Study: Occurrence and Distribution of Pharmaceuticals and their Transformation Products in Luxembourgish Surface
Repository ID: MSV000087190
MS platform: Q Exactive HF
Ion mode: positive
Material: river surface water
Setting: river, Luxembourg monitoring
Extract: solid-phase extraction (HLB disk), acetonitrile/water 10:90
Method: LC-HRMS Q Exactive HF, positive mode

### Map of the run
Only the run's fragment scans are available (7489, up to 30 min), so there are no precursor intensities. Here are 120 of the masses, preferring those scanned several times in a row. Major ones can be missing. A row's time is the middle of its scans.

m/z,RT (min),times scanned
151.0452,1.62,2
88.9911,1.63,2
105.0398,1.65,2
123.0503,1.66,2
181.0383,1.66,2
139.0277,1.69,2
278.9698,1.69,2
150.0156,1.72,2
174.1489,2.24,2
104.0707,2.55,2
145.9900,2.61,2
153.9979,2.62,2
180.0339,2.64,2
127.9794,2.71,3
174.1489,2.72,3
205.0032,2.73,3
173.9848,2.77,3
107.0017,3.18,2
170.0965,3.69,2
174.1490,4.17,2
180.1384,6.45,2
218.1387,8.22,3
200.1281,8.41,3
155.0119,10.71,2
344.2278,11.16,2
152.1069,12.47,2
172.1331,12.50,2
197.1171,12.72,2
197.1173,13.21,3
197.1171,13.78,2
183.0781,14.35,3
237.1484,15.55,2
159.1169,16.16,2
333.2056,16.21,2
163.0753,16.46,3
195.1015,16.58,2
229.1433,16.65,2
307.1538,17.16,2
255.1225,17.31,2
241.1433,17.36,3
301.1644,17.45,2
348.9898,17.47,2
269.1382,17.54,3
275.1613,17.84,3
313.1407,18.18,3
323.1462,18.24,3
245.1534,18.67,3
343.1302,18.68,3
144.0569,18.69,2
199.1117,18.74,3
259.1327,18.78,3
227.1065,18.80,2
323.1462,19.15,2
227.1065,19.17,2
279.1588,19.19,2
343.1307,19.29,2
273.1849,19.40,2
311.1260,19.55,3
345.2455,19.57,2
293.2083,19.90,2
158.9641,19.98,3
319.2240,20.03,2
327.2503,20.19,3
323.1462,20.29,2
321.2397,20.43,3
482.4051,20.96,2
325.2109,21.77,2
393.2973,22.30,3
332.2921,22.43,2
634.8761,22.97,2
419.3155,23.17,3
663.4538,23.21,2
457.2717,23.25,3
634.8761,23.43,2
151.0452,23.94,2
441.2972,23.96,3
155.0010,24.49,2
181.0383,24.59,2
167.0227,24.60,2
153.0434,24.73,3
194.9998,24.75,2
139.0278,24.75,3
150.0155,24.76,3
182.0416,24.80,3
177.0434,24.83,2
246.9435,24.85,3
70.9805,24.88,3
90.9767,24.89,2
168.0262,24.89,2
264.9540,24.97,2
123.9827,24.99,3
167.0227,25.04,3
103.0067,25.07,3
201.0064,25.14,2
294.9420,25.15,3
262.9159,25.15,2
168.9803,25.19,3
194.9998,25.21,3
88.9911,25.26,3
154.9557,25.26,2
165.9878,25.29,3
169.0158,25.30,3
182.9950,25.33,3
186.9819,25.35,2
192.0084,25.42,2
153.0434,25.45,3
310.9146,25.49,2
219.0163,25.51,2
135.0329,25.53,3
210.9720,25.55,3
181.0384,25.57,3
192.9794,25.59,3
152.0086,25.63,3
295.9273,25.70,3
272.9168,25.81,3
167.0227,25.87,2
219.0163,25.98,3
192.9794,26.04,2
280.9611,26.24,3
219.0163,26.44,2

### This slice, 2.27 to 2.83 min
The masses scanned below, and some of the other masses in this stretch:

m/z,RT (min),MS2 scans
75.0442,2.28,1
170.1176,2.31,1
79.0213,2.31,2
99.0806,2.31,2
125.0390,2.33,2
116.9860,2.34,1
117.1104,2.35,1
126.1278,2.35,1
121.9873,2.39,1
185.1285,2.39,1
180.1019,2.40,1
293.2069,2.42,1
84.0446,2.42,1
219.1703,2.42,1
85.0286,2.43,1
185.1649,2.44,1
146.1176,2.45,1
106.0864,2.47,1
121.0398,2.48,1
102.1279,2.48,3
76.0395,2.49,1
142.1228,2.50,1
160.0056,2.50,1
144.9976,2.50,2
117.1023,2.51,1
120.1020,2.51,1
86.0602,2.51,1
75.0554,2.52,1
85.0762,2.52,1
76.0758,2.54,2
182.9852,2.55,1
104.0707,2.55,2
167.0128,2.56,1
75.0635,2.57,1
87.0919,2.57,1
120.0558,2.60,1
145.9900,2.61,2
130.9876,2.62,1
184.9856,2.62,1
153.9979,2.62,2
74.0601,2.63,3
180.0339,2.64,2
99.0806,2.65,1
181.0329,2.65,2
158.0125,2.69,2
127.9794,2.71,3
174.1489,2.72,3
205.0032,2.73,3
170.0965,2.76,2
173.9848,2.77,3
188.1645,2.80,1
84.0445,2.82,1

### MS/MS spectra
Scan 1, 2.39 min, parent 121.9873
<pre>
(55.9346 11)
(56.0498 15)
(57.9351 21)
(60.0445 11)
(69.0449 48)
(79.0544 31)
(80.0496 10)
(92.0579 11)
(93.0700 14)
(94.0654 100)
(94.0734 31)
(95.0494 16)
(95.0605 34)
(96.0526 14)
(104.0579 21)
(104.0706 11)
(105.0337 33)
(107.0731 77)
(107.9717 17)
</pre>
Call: Formula: undetermined. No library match.

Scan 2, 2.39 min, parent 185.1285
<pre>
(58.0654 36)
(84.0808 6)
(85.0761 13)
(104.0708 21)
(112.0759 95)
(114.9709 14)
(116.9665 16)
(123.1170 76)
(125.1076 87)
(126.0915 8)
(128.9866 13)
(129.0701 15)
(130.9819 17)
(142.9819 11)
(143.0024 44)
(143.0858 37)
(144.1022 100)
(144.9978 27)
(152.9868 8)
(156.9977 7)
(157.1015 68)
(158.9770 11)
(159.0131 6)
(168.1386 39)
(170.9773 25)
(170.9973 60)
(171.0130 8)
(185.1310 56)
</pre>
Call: Composition C9H17N2O2+; not identified further.

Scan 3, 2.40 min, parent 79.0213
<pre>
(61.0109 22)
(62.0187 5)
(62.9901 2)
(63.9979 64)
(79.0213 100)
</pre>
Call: Dimethyl sulfoxide, C[S+](C)[O-]; C2H6OS, [M+H]+. No standard was run. Estimated probability 0.90.
Chance of each structure for C2H6OS [M+H]+:
- 90% Dimethyl sulfoxide, C[S+](C)[O-]
- 10% something else
Peak formulas, by exact mass:
- 61.0109 C2H5S+ loss of H2O
- 79.0213 C2H7OS+ precursor

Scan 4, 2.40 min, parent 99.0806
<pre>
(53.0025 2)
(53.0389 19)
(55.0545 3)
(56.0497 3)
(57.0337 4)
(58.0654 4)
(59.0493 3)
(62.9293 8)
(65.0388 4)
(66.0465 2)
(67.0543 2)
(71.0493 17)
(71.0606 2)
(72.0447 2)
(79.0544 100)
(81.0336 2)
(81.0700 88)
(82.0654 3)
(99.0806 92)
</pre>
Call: C6H11O+; most likely C6H10O as [M+H]+. No structure assigned. Estimated probability 0.75.
Chance of each structure for C6H10O [M+H]+:
- 12% Cyclohexanone, O=C1CCCCC1
- 8% 3-methylcyclopentanone, CC1CCC(=O)C1
- 7% 4-hexen-3-one, CC=CC(=O)CC
- 73% something else
Peak formulas, by exact mass:
- 53.0389 C4H5+ loss of C2H6O
- 71.0493 C4H7O+ loss of C2H4
- 81.0700 C6H9+ loss of H2O
- 99.0806 C6H11O+ precursor

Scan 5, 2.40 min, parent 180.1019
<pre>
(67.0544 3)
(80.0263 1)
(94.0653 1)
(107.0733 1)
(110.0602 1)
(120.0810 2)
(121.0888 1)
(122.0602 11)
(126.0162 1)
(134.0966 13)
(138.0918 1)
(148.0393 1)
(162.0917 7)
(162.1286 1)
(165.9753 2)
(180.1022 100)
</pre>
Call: C10H14NO2+; most likely C10H13NO2 as [M+H]+. No structure assigned. Estimated probability 0.75.
Peak formulas, by exact mass:
- 67.0544 C5H7+ loss of C5H7NO2
- 94.0653 C6H8N+ loss of C4H6O2
- 107.0733 C7H9N+•
- 110.0602 C6H8NO+ loss of C4H6O
- 120.0810 C8H10N+ loss of C2H4O2
- 122.0602 C7H8NO+ loss of C3H6O
- 134.0966 C9H12N+ loss of CH2O2
- 138.0918 C8H12NO+ loss of C2H2O
- 162.0917 C10H12NO+ loss of H2O
- 180.1022 C10H14NO2+ precursor

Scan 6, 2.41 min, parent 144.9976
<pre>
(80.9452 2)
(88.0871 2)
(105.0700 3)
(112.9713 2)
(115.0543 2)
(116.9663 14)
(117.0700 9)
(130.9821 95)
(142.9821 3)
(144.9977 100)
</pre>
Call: Reads as inorganic or metal-containing ion. Estimated probability 0.80.

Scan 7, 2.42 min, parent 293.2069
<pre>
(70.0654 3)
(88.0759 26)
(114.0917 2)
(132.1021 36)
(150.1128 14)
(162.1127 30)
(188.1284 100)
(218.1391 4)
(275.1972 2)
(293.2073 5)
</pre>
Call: Formula only (level 4): C13H28N2O5, [M+H]+.
Peak formulas, by exact mass:
- 88.0759 C4H10NO+
- 132.1021 C6H14NO2+ loss of C7H15NO3
- 150.1128 C6H16NO3+ loss of C7H13NO2
- 162.1127 C7H16NO3+ loss of C6H13NO2
- 188.1284 C9H18NO3+ loss of C4H11NO2
- 293.2073 C13H29N2O5+ precursor

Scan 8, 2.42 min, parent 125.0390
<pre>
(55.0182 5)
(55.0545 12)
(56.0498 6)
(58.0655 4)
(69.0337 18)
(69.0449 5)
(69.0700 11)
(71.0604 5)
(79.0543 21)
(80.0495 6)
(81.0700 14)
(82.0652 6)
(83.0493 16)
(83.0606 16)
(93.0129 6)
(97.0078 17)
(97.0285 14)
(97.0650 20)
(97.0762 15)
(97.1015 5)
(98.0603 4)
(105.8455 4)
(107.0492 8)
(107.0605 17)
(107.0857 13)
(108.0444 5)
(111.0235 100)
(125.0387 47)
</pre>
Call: Losses from the precursor: C2H4 to 97.0078. Formula: undetermined. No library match.

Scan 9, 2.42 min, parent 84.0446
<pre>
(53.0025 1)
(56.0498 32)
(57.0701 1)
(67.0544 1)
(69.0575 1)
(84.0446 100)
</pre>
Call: C4H6NO+; most likely C4H5NO as [M+H]+. No structure assigned. Estimated probability 0.80.
Peak formulas, by exact mass:
- 56.0498 C3H6N+ loss of CO
- 84.0446 C4H6NO+ precursor

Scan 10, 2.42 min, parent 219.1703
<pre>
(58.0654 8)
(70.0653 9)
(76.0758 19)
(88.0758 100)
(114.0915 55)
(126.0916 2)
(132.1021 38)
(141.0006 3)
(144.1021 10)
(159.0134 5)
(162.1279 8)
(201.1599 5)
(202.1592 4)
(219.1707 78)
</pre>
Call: C10H23N2O3+; most likely C10H22N2O3 as [M+H]+. No structure assigned. Estimated probability 0.98.
Peak formulas, by exact mass:
- 58.0654 C3H8N+ loss of C7H15NO3
- 70.0653 C4H8N+ loss of C6H15NO3
- 76.0758 C3H10NO+ loss of C7H13NO2
- 88.0758 C4H10NO+ loss of C6H13NO2
- 114.0915 C6H12NO+ loss of C4H11NO2
- 132.1021 C6H14NO2+ loss of C4H9NO
- 144.1021 C7H14NO2+ loss of C3H9NO
- 201.1599 C10H21N2O2+ loss of H2O
- 219.1707 C10H23N2O3+ precursor

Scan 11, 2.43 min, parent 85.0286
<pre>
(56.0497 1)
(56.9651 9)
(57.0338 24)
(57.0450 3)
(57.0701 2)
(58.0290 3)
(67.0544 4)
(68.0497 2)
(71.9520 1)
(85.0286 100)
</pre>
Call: C4H5O2+; most likely C4H4O2 as [M+H]+. No structure assigned. Estimated probability 0.82.
Chance of each structure for C4H4O2 [M+H]+:
- 26% 2(5H)-Furanone, O=C1C=CCO1
- 74% something else
Peak formulas, by exact mass:
- 57.0338 C3H5O+ loss of CO
- 85.0286 C4H5O2+ precursor

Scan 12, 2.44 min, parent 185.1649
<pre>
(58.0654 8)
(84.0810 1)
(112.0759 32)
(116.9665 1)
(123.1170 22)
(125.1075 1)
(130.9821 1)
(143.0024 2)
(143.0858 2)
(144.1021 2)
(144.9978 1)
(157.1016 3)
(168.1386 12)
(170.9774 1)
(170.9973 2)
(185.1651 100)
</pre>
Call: Composition C10H21N2O+; not identified further. Estimated probability 0.99.
Peak formulas, by exact mass:
- 58.0654 C3H8N+ loss of C7H13NO
- 112.0759 C6H10NO+ loss of C4H11N
- 123.1170 C9H15+ loss of CH6N2O
- 125.1075 C7H13N2+ loss of C3H8O
- 168.1386 C10H18NO+ loss of NH3
- 185.1651 C10H21N2O+ precursor

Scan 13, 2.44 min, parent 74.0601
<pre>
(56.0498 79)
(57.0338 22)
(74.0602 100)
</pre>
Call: C3H8NO+; most likely C3H7NO as [M+H]+. No structure assigned. Estimated probability 0.92.
Chance of each structure for C3H7NO [M+H]+:
- 51% Aminoacetone, CC(=O)CN
- 49% something else
Peak formulas, by exact mass:
- 56.0498 C3H6N+ loss of H2O
- 57.0338 C3H5O+ loss of NH3
- 74.0602 C3H8NO+ precursor

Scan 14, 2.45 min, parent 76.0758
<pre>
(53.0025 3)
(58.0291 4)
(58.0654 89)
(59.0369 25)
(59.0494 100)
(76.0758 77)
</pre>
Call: C3H10NO+; most likely C3H9NO as [M+H]+. No structure assigned. Estimated probability 1.00.
Chance of each structure for C3H9NO [M+H]+:
- 19% Alaninol, CC(N)CO
- 6% 3-Amino-1-propanol, NCCCO
- 4% 1-Amino-2-propanol, CC(O)CN
- 71% something else
Peak formulas, by exact mass:
- 58.0654 C3H8N+ loss of H2O
- 59.0494 C3H7O+ loss of NH3
- 76.0758 C3H10NO+ precursor

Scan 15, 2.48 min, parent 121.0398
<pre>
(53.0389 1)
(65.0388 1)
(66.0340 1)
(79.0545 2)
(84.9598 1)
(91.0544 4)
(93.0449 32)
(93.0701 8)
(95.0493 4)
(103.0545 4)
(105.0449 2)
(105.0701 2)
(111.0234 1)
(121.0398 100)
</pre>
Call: Composition C6H5N2O+; not identified further. Estimated probability 0.99.
Peak formulas, by exact mass:
- 66.0340 C4H4N+ loss of C2HNO
- 93.0449 C5H5N2+ loss of CO
- 121.0398 C6H5N2O+ precursor

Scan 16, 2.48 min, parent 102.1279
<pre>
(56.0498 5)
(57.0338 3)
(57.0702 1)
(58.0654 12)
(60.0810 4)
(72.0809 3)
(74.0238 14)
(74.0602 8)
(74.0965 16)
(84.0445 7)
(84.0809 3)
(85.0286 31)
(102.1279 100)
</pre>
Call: Composition C6H16N+; not identified further.

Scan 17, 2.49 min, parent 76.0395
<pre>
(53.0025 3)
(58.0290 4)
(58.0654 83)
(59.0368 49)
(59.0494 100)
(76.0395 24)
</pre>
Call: Composition C2H6NO2+; not identified further. Some main peaks are unassigned, so the spectrum may be mixed.

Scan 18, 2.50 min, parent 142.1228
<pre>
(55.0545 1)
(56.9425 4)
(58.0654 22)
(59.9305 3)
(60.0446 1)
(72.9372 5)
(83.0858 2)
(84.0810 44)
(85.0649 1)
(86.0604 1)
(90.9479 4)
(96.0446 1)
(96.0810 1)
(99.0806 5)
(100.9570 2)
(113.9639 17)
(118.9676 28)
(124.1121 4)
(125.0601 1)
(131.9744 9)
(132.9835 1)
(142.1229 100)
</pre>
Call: Ion formula probably C8H16NO+. Estimated probability 0.89.
Peak formulas, by exact mass:
- 58.0654 C3H8N+ loss of C5H8O
- 84.0810 C5H10N+ loss of C3H6O
- 99.0806 C6H11O+ loss of C2H5N
- 124.1121 C8H14N+ loss of H2O
- 142.1229 C8H16NO+ precursor

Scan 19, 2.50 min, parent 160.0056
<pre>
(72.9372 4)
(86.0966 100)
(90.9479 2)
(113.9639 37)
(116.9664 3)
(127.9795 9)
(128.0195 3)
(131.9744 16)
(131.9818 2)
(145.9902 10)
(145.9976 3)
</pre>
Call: Reads as inorganic or metal-containing ion. Estimated probability 0.80.

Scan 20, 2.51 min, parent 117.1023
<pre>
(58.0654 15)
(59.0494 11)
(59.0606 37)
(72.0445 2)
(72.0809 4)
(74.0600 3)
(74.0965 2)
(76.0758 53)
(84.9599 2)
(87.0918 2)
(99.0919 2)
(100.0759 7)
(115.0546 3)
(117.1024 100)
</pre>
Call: Composition C5H13N2O+; not identified further. Estimated probability 1.00.
Peak formulas, by exact mass:
- 58.0654 C3H8N+ loss of C2H5NO
- 59.0494 C3H7O+ loss of C2H6N2
- 59.0606 C2H7N2+ loss of C3H6O
- 72.0809 C4H10N+ loss of CH3NO
- 74.0600 C3H8NO+ loss of C2H5N
- 76.0758 C3H10NO+ loss of C2H3N
- 87.0918 C4H11N2+ loss of CH2O
- 100.0759 C5H10NO+ loss of NH3
- 117.1024 C5H13N2O+ precursor

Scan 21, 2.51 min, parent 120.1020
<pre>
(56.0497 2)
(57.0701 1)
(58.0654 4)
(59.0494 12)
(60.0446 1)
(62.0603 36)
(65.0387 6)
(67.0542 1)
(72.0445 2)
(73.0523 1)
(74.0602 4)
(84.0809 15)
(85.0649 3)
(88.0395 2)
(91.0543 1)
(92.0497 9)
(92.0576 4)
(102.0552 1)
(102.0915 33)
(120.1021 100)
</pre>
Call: C5H14NO2+; most likely C5H13NO2 as [M+H]+. No structure assigned. Estimated probability 0.99. Likely class: Organonitrogen compounds.
Chance of each structure for C5H13NO2 [M+H]+:
- 41% 2-(2-hydroxyethylamino)propan-1-ol, CC(CO)NCCO
- 3% 1-(2-hydroxyethylamino)propan-1-ol, CCC(O)NCCO
- 56% something else
Peak formulas, by exact mass:
- 56.0497 C3H6N+
- 58.0654 C3H8N+ loss of C2H6O2
- 59.0494 C3H7O+ loss of C2H7NO
- 62.0603 C2H8NO+ loss of C3H6O
- 72.0445 C3H6NO+
- 74.0602 C3H8NO+ loss of C2H6O
- 84.0809 C5H10N+ loss of 2 H2O
- 85.0649 C5H9O+ loss of H2O + NH3
- 102.0915 C5H12NO+ loss of H2O
- 120.1021 C5H14NO2+ precursor

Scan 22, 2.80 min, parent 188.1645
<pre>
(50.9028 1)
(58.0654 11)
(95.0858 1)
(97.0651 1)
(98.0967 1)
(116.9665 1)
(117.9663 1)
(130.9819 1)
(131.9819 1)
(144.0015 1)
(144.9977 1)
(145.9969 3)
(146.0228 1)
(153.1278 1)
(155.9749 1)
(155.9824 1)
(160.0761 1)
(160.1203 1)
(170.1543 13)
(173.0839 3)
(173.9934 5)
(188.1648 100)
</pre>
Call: Composition C10H22NO2+; not identified further. Estimated probability 0.98.
Peak formulas, by exact mass:
- 58.0654 C3H8N+ loss of C7H14O2
- 95.0858 C7H11+
- 97.0651 C6H9O+
- 98.0967 C6H12N+ loss of C4H10O2
- 153.1278 C10H17O+ loss of H2O + NH3
- 170.1543 C10H20NO+ loss of H2O
- 188.1648 C10H22NO2+ precursor

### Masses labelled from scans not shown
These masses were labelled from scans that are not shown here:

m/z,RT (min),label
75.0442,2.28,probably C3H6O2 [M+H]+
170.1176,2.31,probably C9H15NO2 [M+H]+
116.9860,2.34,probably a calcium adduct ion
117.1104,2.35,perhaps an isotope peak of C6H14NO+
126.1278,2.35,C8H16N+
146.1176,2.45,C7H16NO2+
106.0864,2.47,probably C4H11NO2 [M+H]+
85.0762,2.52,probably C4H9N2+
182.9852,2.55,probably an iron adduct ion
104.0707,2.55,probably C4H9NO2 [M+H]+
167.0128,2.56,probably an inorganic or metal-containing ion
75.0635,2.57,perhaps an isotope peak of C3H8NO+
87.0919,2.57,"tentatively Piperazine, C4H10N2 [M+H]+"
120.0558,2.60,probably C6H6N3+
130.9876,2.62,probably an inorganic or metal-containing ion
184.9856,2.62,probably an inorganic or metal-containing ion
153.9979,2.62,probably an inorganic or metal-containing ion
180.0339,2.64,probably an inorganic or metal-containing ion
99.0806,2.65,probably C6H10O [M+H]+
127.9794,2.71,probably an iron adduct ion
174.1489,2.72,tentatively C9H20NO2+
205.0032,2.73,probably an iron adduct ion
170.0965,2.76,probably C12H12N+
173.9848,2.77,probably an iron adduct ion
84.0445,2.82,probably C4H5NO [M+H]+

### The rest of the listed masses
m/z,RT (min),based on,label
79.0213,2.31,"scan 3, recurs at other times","Dimethyl sulfoxide, C2H6OS [M+H]+, usually a lab contaminant (perhaps background, or a peak's tail)"
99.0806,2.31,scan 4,probably C6H10O [M+H]+
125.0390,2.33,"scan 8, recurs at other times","unknown (perhaps background, or a peak's tail)"
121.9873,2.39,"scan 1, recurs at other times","unknown (perhaps background, or a peak's tail)"
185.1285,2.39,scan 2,probably C9H17N2O2+
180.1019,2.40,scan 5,probably C10H13NO2 [M+H]+
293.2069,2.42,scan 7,probably C13H28N2O5 [M+H]+
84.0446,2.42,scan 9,probably C4H5NO [M+H]+
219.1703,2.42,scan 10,probably C10H22N2O3 [M+H]+
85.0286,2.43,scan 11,probably C4H4O2 [M+H]+
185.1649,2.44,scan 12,C10H21N2O+
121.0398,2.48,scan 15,C6H5N2O+
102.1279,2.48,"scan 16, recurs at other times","probably C6H16N+ (perhaps background, or a peak's tail)"
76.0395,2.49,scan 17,probably C2H6NO2+ (the spectrum may be mixed)
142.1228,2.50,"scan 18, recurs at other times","tentatively C8H16NO+ (perhaps background, or a peak's tail)"
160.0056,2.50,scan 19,probably an inorganic or metal-containing ion
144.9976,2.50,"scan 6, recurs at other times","probably an inorganic or metal-containing ion (perhaps background, or a peak's tail)"
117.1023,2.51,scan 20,C5H13N2O+
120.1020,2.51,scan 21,probably C5H13NO2 [M+H]+
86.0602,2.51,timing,probably [M+H-H2O]+ of the molecule that gives 104.0707 (C4H9NO2)
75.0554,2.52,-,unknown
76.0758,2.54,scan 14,probably C3H9NO [M+H]+
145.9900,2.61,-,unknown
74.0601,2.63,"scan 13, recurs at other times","probably C3H7NO [M+H]+ (perhaps background, or a peak's tail)"
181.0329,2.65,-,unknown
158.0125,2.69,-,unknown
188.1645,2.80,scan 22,C10H22NO2+

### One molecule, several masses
- At 2.55 min, 2 masses probably come from one molecule, C4H9NO2: 104.0707 [M+H]+ and 86.0602 [M+H-H2O]+.